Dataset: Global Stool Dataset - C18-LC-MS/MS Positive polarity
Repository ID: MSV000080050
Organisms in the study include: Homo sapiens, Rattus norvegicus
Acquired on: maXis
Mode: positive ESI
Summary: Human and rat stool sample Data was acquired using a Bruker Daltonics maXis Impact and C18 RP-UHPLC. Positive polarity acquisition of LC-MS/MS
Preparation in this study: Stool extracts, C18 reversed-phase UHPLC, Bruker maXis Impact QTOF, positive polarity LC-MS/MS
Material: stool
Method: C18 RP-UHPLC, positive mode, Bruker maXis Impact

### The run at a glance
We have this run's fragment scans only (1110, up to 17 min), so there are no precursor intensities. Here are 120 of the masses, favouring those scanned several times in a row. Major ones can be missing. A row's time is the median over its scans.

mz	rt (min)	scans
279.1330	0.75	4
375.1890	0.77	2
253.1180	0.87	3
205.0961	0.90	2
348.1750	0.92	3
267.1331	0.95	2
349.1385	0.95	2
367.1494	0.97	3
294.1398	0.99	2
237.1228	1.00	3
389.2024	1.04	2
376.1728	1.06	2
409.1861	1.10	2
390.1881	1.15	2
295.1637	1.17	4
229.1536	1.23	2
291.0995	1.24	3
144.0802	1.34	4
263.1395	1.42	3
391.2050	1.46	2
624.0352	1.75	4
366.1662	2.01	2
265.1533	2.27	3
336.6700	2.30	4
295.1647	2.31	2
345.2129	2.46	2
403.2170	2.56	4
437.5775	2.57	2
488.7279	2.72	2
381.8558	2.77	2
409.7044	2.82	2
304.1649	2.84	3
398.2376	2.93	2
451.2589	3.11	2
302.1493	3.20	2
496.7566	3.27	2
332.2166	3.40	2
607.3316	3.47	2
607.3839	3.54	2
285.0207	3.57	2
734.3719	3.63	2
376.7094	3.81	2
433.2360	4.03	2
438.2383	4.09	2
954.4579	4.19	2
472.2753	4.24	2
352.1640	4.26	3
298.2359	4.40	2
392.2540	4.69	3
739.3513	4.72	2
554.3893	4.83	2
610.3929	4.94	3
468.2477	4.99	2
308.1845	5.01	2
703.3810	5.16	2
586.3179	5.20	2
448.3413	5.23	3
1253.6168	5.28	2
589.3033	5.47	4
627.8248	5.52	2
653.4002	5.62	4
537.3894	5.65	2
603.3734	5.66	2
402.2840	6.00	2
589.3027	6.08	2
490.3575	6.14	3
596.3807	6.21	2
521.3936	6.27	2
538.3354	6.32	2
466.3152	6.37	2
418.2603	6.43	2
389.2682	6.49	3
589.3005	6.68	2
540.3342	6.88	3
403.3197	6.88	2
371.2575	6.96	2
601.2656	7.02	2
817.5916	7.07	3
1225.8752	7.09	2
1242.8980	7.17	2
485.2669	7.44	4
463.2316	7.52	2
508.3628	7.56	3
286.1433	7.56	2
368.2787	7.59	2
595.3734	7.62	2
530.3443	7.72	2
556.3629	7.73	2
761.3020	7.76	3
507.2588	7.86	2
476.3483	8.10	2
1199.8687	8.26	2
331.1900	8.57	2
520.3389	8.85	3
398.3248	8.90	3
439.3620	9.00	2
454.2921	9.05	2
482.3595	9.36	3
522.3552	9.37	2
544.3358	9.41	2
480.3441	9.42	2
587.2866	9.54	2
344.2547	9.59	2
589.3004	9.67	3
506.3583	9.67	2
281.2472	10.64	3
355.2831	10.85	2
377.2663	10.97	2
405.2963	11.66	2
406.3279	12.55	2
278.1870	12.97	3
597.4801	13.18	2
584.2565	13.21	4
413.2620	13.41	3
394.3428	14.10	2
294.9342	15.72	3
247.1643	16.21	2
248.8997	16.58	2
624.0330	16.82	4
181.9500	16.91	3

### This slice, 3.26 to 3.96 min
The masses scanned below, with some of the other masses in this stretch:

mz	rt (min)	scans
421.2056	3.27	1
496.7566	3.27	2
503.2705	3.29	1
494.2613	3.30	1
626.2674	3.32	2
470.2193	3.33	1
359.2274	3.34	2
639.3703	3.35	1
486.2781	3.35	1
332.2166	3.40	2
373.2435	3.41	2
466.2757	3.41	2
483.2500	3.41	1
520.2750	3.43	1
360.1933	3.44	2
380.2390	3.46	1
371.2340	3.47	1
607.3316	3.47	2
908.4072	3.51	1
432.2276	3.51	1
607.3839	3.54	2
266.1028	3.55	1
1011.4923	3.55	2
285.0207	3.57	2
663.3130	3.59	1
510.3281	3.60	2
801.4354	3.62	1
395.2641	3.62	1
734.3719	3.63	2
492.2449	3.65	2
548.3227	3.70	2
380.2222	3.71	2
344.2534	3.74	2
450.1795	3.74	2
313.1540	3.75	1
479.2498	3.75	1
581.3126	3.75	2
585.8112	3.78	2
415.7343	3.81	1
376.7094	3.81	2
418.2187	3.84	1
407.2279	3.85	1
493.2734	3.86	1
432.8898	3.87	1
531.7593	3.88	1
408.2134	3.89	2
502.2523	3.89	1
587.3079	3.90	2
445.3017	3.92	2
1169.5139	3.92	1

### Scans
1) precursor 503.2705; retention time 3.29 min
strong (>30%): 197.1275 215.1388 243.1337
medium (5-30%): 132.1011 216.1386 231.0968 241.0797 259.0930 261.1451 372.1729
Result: Best ion formula, uncertain: C22H39N4O9+. Confidence 0.69.
Structure candidates for C22H38N4O9 [M+H]+, most likely first: CC(C)CC(N)C(=O)NC(CCC(=O)O)C(=O)NC(CCC(=O)O)C(=O)NC(CC(C)C)C(=O)O, p=0.15; something else, p=0.85
Fragment ions: m/z 372.1729 C16H26N3O7+ loss of C6H13NO2; m/z 261.1451 C14H19N3O2+•; m/z 259.0930 C13H13N3O3+•; m/z 243.1337 C11H19N2O4+; m/z 241.0797 C10H13N2O5+; m/z 231.0968 C9H15N2O5+; m/z 215.1388 C10H19N2O3+; m/z 197.1275 C10H17N2O2+; m/z 132.1011 C6H14NO2+

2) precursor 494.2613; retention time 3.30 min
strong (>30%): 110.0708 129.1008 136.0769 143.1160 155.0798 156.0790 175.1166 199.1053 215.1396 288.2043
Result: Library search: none. Formula: undetermined.

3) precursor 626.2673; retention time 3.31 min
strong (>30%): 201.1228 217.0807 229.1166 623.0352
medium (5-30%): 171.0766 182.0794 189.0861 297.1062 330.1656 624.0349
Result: Tentatively CC(C)CC(NC(=O)C(N)CC(=O)O)C(=O)NC(C(=O)NC(CC(=O)O)C(=O)NC(Cc1ccc(O)cc1)C(=O)O)C(C)O or a related isomer (C27H39N5O12, [M+H]+). Confidence 0.54. Class: Polypeptides.
Fragment ions: m/z 297.1062 C13H17N2O6+; m/z 229.1166 C10H17N2O4+; m/z 217.0807 C8H13N2O5+; m/z 201.1228 C9H17N2O3+; m/z 189.0861 C7H13N2O4+; m/z 182.0794 C9H12NO3+; m/z 171.0766 C7H11N2O3+

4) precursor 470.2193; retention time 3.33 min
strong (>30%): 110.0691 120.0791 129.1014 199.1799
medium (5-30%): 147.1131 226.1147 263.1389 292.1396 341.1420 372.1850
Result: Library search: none. Formula: undetermined.

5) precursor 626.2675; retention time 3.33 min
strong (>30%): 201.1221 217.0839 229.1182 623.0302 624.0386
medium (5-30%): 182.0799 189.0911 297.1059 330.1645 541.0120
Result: Tentatively CC(C)CC(NC(=O)C(N)CC(=O)O)C(=O)NC(C(=O)NC(CC(=O)O)C(=O)NC(Cc1ccc(O)cc1)C(=O)O)C(C)O or a related isomer (C27H39N5O12, [M+H]+). Confidence 0.52. Class: Polypeptides.
Fragment ions: m/z 330.1645 C14H24N3O6+; m/z 297.1059 C13H17N2O6+; m/z 229.1182 C10H17N2O4+; m/z 217.0839 C13H13O3+; m/z 201.1221 C9H17N2O3+; m/z 189.0911 C12H13O2+; m/z 182.0799 C9H12NO3+

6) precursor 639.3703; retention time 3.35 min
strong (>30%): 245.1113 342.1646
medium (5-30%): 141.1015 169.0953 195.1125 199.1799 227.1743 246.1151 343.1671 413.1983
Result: Likely formula C30H50N6O9 ([M+H]+, ion C30H51N6O9+). Confidence 0.93. Class: Polypeptides.
Fragment ions: m/z 342.1646 C15H24N3O6+; m/z 245.1113 C10H17N2O5+; m/z 227.1743 C12H23N2O2+; m/z 199.1799 C11H23N2O+; m/z 195.1125 C10H15N2O2+; m/z 169.0953 C8H13N2O2+; m/z 141.1015 C7H13N2O+

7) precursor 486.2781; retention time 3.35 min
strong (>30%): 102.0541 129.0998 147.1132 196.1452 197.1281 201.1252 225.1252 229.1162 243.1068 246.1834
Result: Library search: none. Formula: undetermined. By mass alone: 102.0541 C4H8NO2+.

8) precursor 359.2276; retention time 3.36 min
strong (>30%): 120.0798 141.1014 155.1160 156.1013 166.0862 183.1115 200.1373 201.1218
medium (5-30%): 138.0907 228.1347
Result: Tentatively Asn-Ile-Leu, CCC(C)C(NC(=O)C(N)CC(N)=O)C(=O)NC(CC(C)C)C(=O)O or a related isomer (C16H30N4O5, [M+H]+). Confidence 0.51. Class: Polypeptides.
Fragment ions: m/z 201.1218 C9H17N2O3+ loss of C7H14N2O2; m/z 200.1373 C9H18N3O2+ loss of C7H13NO3; m/z 183.1115 C9H15N2O2+ loss of C7H16N2O3; m/z 166.0862 C9H12NO2+ loss of C7H19N3O3; m/z 156.1013 C8H14NO2+; m/z 155.1160 C8H15N2O+; m/z 141.1014 C7H13N2O+; m/z 138.0907 C8H12NO+; m/z 120.0798 C8H10N+

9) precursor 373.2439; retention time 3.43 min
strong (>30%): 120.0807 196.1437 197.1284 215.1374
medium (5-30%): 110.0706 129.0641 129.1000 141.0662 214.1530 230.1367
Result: Likely formula C17H32N4O5 ([M+H]+, ion C17H33N4O5+). Confidence 0.83.
Fragment ions: m/z 230.1367 C11H20NO4+ loss of C6H13N3O; m/z 215.1374 C10H19N2O3+ loss of C7H14N2O2; m/z 214.1530 C10H20N3O2+ loss of C7H13NO3; m/z 197.1284 C10H17N2O2+ loss of C7H16N2O3; m/z 196.1437 C10H18N3O+ loss of C7H15NO4; m/z 141.0662 C6H9N2O2+; m/z 129.0641 C5H9N2O2+; m/z 120.0807 C8H10N+; m/z 110.0706 C5H8N3+

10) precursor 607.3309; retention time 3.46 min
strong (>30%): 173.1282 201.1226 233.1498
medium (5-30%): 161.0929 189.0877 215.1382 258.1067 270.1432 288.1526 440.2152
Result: Likely formula C25H46N6O11 ([M+H]+, ion C25H47N6O11+). Confidence 0.96. Class: Carboxylic acids and derivatives.
Fragment ions: m/z 440.2152 C21H32N2O8+•; m/z 270.1432 C12H20N3O4+; m/z 258.1067 C10H16N3O5+; m/z 215.1382 C10H19N2O3+; m/z 201.1226 C9H17N2O3+; m/z 189.0877 C8H9N6+; m/z 173.1282 C8H17N2O2+; m/z 161.0929 C9H11N3+•

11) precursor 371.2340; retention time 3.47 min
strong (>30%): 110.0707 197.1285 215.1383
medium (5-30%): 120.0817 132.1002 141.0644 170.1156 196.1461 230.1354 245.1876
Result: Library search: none. Formula: undetermined. By mass alone: 141.0644 C6H9N2O2+.

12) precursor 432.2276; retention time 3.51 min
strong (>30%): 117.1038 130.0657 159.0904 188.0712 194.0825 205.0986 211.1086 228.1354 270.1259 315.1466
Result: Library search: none. Formula: undetermined. By mass alone: 159.0904 C10H11N2+.

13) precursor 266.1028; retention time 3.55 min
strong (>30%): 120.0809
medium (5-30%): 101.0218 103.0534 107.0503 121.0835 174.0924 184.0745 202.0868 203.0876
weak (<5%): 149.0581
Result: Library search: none. Formula: undetermined. Losses from the precursor: CH2O2 + H2O to 202.0868. By mass alone: 120.0809 C8H10N+, 103.0534 C8H7+.

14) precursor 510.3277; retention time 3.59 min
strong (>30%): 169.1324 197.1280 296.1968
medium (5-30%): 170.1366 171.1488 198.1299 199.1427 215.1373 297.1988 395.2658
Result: Likely formula C25H43N5O6 ([M+H]+, ion C25H44N5O6+). Confidence 1.00. Class: Polypeptides.
Structure candidates for C25H43N5O6 [M+H]+, most likely first: CC(C)C(NC(=O)C1CCCN1)C(=O)NC(C(=O)NC(C(=O)N1CCCC1C(=O)O)C(C)C)C(C)C (in silico), p=0.16; CC(C)C(N)C(=O)NC(C(=O)N1CCCC1C(=O)NC(C(=O)N1CCCC1C(=O)O)C(C)C)C(C)C, p=0.08; CC(C)C(N)C(=O)NC(C(=O)NC(C(=O)N1CCCC1C(=O)N1CCCC1C(=O)O)C(C)C)C(C)C, p=0.07; something else, p=0.69
Fragment ions: m/z 215.1373 C10H19N2O3+; m/z 199.1427 C10H19N2O2+; m/z 197.1280 C10H17N2O2+; m/z 171.1488 C9H19N2O+; m/z 169.1324 C9H17N2O+

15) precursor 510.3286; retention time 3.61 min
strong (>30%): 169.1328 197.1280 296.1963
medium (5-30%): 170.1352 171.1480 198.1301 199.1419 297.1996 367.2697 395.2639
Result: Likely formula C25H43N5O6 ([M+H]+, ion C25H44N5O6+). Confidence 1.00. Class: Polypeptides.
Structure candidates for C25H43N5O6 [M+H]+, most likely first: CC(C)C(NC(=O)C1CCCN1)C(=O)NC(C(=O)NC(C(=O)N1CCCC1C(=O)O)C(C)C)C(C)C (in silico), p=0.16; CC(C)C(N)C(=O)NC(C(=O)N1CCCC1C(=O)NC(C(=O)N1CCCC1C(=O)O)C(C)C)C(C)C, p=0.08; CC(C)C(N)C(=O)NC(C(=O)NC(C(=O)N1CCCC1C(=O)N1CCCC1C(=O)O)C(C)C)C(C)C, p=0.07; something else, p=0.69
Fragment ions: m/z 395.2639 C20H35N4O4+ loss of C5H9NO2; m/z 296.1963 C15H26N3O3+; m/z 197.1280 C10H17N2O2+; m/z 171.1480 C9H19N2O+; m/z 169.1328 C9H17N2O+

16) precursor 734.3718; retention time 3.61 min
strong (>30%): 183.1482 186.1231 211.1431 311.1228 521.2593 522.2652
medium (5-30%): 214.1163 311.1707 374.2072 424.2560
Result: Likely formula C34H51N7O11 ([M+H]+, ion C34H52N7O11+). Confidence 0.95.
Fragment ions: m/z 424.2560 C25H34N3O3+; m/z 311.1707 C14H23N4O4+; m/z 211.1431 C11H19N2O2+; m/z 186.1231 C8H16N3O2+; m/z 183.1482 C10H19N2O+

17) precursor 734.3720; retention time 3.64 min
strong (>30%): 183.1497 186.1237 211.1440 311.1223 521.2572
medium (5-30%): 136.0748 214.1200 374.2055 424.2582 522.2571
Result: Likely formula C34H51N7O11 ([M+H]+, ion C34H52N7O11+). Confidence 0.92.
Fragment ions: m/z 522.2571 C29H36N3O6+; m/z 424.2582 C25H34N3O3+; m/z 211.1440 C11H19N2O2+; m/z 136.0748 C8H10NO+

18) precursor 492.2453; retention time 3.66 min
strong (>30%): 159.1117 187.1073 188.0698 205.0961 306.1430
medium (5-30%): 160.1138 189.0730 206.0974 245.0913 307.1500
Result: Likely formula C23H33N5O7 ([M+H]+, ion C23H34N5O7+). Confidence 0.96.
Structure candidates for C23H33N5O7 [M+H]+, most likely first: CC(C)C(NC(=O)C(N)CO)C(=O)NC(C(=O)NC(Cc1c[nH]c2ccccc12)C(=O)O)C(C)O (in silico), p=0.18; something else, p=0.82
Fragment ions: m/z 307.1500 C12H23N2O7+ loss of C11H11N3; m/z 306.1430 C15H20N3O4+ loss of C8H14N2O3; m/z 245.0913 C13H13N2O3+; m/z 205.0961 C11H13N2O2+; m/z 188.0698 C11H10NO2+; m/z 187.1073 C8H15N2O3+; m/z 159.1117 C7H15N2O2+

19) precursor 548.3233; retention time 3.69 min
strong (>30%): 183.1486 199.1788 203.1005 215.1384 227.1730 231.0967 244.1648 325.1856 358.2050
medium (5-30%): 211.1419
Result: Best ion formula, uncertain: C27H50NO8S+. The call may need more than this one scan. Much of the strong signal is not assigned to this ion.

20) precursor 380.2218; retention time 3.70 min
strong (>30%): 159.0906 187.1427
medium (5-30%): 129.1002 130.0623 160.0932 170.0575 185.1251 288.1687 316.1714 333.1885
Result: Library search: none. Formula: undetermined. By mass alone: 159.0906 C10H11N2+.

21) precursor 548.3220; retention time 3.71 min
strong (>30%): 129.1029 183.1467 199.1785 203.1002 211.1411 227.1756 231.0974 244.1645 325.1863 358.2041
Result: Best ion formula, uncertain: C27H50NO8S+. The call may need more than this one scan. Much of the strong signal is not assigned to this ion.

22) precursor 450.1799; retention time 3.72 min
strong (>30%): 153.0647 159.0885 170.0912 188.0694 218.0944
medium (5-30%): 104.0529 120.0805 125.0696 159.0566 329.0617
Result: Best ion formula, uncertain: C20H28N5O5S+. Confidence 0.54.
Structure candidates for C20H27N5O5S [M+H]+, most likely first: CSCCC(NC(=O)C(N)CC(N)=O)C(=O)NC(Cc1c[nH]c2ccccc12)C(=O)O, p=0.06; CSCCC(N)C(=O)NC(CC(N)=O)C(=O)NC(Cc1c[nH]c2ccccc12)C(=O)O, p=0.04; something else, p=0.90
Fragment ions: m/z 188.0694 C11H10NO2+; m/z 170.0912 C7H12N3O2+; m/z 153.0647 C7H9N2O2+; m/z 125.0696 C6H9N2O+; m/z 120.0805 C8H10N+; m/z 104.0529 C4H10NS+

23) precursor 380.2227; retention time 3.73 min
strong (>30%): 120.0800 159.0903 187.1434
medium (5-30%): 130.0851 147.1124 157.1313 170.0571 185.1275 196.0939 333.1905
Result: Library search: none. Formula: undetermined. By mass alone: 159.0903 C10H11N2+, 120.0800 C8H10N+.

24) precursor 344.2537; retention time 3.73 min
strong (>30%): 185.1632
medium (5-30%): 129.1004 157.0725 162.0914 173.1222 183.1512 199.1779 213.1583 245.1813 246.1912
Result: Likely formula C17H33N3O4 ([M+H]+, ion C17H34N3O4+). Confidence 0.76.
Structure candidates for C17H33N3O4 [M+H]+, most likely first: Val-Ile-Ile, CCC(C)C(NC(=O)C(NC(=O)C(N)C(C)C)C(C)CC)C(=O)O, p=0.21; Val-Leu-Ile, CCC(C)C(NC(=O)C(CC(C)C)NC(=O)C(N)C(C)C)C(=O)O, p=0.18; Val-Ile-Leu, CCC(C)C(NC(=O)C(N)C(C)C)C(=O)NC(CC(C)C)C(=O)O, p=0.08; something else, p=0.53
Fragment ions: m/z 213.1583 C11H21N2O2+ loss of C6H13NO2; m/z 185.1632 C10H21N2O+ loss of C7H13NO3; m/z 162.0914 C10H12NO+; m/z 129.1004 C6H13N2O+

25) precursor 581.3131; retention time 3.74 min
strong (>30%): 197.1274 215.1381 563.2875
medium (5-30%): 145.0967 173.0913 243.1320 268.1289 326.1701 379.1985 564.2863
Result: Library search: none. Formula: undetermined. Losses from the precursor: NH3 to 564.2863.

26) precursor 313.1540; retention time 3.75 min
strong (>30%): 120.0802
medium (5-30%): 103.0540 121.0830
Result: Likely Phe-Phe, NC(Cc1ccccc1)C(=O)NC(Cc1ccccc1)C(=O)O or a close isomer (C18H20N2O3, [M+H]+). Confidence 0.87. Class: Carboxylic acids and derivatives.
Fragment ions: m/z 120.0802 C8H10N+ loss of C10H11NO3; m/z 103.0540 C8H7+

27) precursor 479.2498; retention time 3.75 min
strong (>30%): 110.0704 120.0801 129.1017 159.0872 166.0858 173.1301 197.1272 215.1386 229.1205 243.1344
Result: Best ion formula, uncertain: C23H35N4O7+. This scan alone may not settle the call. Confidence 0.62.
Structure candidates for C23H34N4O7 [M+H]+, most likely first: CC(C)C(NC(=O)C(CC(=O)O)NC(=O)C(NC(=O)C(N)Cc1ccccc1)C(C)C)C(=O)O (in silico), p=0.12; something else, p=0.88
Fragment ions: m/z 243.1344 C14H17N3O+•; m/z 229.1205 C15H17O2+; m/z 215.1386 C10H19N2O3+; m/z 197.1272 C10H17N2O2+; m/z 166.0858 C9H12NO2+; m/z 159.0872 C5H11N4O2+; m/z 129.1017 C6H13N2O+; m/z 120.0801 C8H10N+; m/z 110.0704 C5H8N3+

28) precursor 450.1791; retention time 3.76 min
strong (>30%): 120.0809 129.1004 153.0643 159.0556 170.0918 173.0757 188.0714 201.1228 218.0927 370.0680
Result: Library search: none. Formula: undetermined. By mass alone: 120.0809 C8H10N+.

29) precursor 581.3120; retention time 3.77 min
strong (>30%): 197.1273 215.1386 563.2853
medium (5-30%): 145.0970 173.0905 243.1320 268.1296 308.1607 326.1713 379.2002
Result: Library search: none. Formula: undetermined.

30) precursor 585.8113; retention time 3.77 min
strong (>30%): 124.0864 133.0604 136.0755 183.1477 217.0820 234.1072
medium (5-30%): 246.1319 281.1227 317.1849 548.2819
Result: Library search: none. Formula: undetermined. By mass alone: 136.0755 C8H10NO+.

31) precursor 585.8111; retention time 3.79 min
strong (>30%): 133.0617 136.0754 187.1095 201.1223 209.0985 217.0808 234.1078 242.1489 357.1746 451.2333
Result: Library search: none. Formula: undetermined. By mass alone: 136.0754 C8H10NO+.

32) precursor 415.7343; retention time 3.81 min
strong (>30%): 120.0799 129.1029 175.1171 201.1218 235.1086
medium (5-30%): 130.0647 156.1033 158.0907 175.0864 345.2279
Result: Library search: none. Formula: undetermined. By mass alone: 130.0647 C9H8N+, 120.0799 C8H10N+.

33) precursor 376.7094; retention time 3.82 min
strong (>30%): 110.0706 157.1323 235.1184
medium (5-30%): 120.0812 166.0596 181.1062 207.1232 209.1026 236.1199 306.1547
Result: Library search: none. Formula: undetermined. By mass alone: 120.0812 C8H10N+.

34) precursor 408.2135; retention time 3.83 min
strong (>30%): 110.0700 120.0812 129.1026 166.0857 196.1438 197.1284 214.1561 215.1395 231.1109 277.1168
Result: Likely formula C20H29N3O6 ([M+H]+, ion C20H30N3O6+). Confidence 0.77.
Structure candidates for C20H29N3O6 [M+H]+, most likely first: Glu-Leu-Phe, CC(C)CC(NC(=O)C(N)CCC(=O)O)C(=O)NC(Cc1ccccc1)C(=O)O, p=0.05; Glu-Ile-Phe, CCC(C)C(NC(=O)C(N)CCC(=O)O)C(=O)NC(Cc1ccccc1)C(=O)O, p=0.05; something else, p=0.90
Fragment ions: m/z 277.1168 C14H17N2O4+ loss of C6H13NO2; m/z 231.1109 C13H15N2O2+ loss of C7H15NO4; m/z 215.1395 C13H17N3+•; m/z 197.1284 C10H17N2O2+; m/z 196.1438 C10H18N3O+; m/z 166.0857 C9H12NO2+; m/z 129.1026 C6H13N2O+; m/z 110.0700 C5H8N3+

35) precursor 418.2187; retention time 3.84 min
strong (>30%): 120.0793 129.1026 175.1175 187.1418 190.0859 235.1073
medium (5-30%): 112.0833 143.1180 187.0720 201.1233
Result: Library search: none. Formula: undetermined. By mass alone: 143.1180 C7H15N2O+.

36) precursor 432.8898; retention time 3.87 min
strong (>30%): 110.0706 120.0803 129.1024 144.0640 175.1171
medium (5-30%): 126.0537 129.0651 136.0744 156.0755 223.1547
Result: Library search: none. Formula: undetermined. By mass alone: 156.0755 C6H10N3O2+, 144.0640 C6H10NO3+, 129.1024 C6H13N2O+, 120.0803 C8H10N+.

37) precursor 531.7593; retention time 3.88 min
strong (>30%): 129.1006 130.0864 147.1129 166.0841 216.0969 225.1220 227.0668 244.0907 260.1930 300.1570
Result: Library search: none. Formula: undetermined. By mass alone: 130.0864 C6H12NO2+.

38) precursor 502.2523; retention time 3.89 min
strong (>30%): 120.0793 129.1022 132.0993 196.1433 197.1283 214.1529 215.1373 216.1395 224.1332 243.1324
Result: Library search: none. Formula: undetermined. By mass alone: 129.1022 C6H13N2O+.

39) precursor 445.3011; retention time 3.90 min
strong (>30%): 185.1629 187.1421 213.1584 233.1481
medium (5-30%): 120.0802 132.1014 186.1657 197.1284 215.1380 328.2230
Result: Likely formula C21H40N4O6 ([M+H]+, ion C21H41N4O6+). Confidence 0.96.
Fragment ions: m/z 233.1481 C10H21N2O4+; m/z 215.1380 C10H19N2O3+; m/z 213.1584 C11H21N2O2+; m/z 197.1284 C10H17N2O2+; m/z 187.1421 C9H19N2O2+; m/z 185.1629 C10H21N2O+; m/z 132.1014 C6H14NO2+; m/z 120.0802 C8H10N+

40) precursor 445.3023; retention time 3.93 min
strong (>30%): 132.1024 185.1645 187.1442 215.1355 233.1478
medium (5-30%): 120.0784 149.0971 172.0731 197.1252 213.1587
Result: Likely formula C21H40N4O6 ([M+H]+, ion C21H41N4O6+). Confidence 0.94.
Fragment ions: m/z 233.1478 C10H21N2O4+; m/z 213.1587 C11H21N2O2+; m/z 187.1442 C9H19N2O2+; m/z 185.1645 C10H21N2O+

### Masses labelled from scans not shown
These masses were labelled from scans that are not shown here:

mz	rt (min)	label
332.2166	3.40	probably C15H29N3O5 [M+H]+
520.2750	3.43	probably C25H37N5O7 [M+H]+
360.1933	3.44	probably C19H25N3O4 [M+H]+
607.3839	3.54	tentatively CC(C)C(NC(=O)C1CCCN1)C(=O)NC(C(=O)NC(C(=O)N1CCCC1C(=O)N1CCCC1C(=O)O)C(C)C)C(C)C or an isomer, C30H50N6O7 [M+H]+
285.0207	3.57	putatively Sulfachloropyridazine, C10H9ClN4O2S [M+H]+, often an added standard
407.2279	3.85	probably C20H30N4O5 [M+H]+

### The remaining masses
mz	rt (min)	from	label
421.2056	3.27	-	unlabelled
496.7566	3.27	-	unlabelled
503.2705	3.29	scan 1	tentatively C22H39N4O9+
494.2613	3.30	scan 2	unlabelled
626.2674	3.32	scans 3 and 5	tentatively CC(C)CC(NC(=O)C(N)CC(=O)O)C(=O)NC(C(=O)NC(CC(=O)O)C(=O)NC(Cc1ccc(O)cc1)C(=O)O)C(C)O or an isomer, C27H39N5O12 [M+H]+
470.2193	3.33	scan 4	unlabelled
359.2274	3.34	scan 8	tentatively Asn-Ile-Leu or an isomer, C16H30N4O5 [M+H]+
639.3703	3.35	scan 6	probably C30H50N6O9 [M+H]+
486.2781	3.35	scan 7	unlabelled
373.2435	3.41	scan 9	probably C17H32N4O5 [M+H]+
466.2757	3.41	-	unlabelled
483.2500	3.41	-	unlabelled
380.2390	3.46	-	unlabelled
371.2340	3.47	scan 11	unlabelled
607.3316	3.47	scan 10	probably C25H46N6O11 [M+H]+
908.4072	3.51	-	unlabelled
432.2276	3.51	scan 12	unlabelled
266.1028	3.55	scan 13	unlabelled
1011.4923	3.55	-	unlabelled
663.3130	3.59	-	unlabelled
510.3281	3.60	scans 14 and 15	probably C25H43N5O6 [M+H]+
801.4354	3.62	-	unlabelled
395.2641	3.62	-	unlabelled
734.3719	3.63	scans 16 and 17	probably C34H51N7O11 [M+H]+
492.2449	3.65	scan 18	probably C23H33N5O7 [M+H]+
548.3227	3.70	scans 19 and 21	tentatively C27H50NO8S+ (the spectrum may be mixed)
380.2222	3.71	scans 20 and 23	unlabelled
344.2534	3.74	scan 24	probably C17H33N3O4 [M+H]+
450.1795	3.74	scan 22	tentatively C20H28N5O5S+
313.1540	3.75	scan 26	likely Phe-Phe or an isomer, C18H20N2O3 [M+H]+
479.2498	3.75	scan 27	tentatively C23H35N4O7+
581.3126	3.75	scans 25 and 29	unlabelled
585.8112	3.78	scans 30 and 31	unlabelled
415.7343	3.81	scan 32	unlabelled
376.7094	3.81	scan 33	unlabelled
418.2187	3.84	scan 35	unlabelled
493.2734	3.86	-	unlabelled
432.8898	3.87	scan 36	unlabelled
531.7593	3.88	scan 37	unlabelled
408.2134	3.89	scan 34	probably C20H29N3O6 [M+H]+
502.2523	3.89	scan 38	unlabelled
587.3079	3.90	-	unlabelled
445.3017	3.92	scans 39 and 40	probably C21H40N4O6 [M+H]+
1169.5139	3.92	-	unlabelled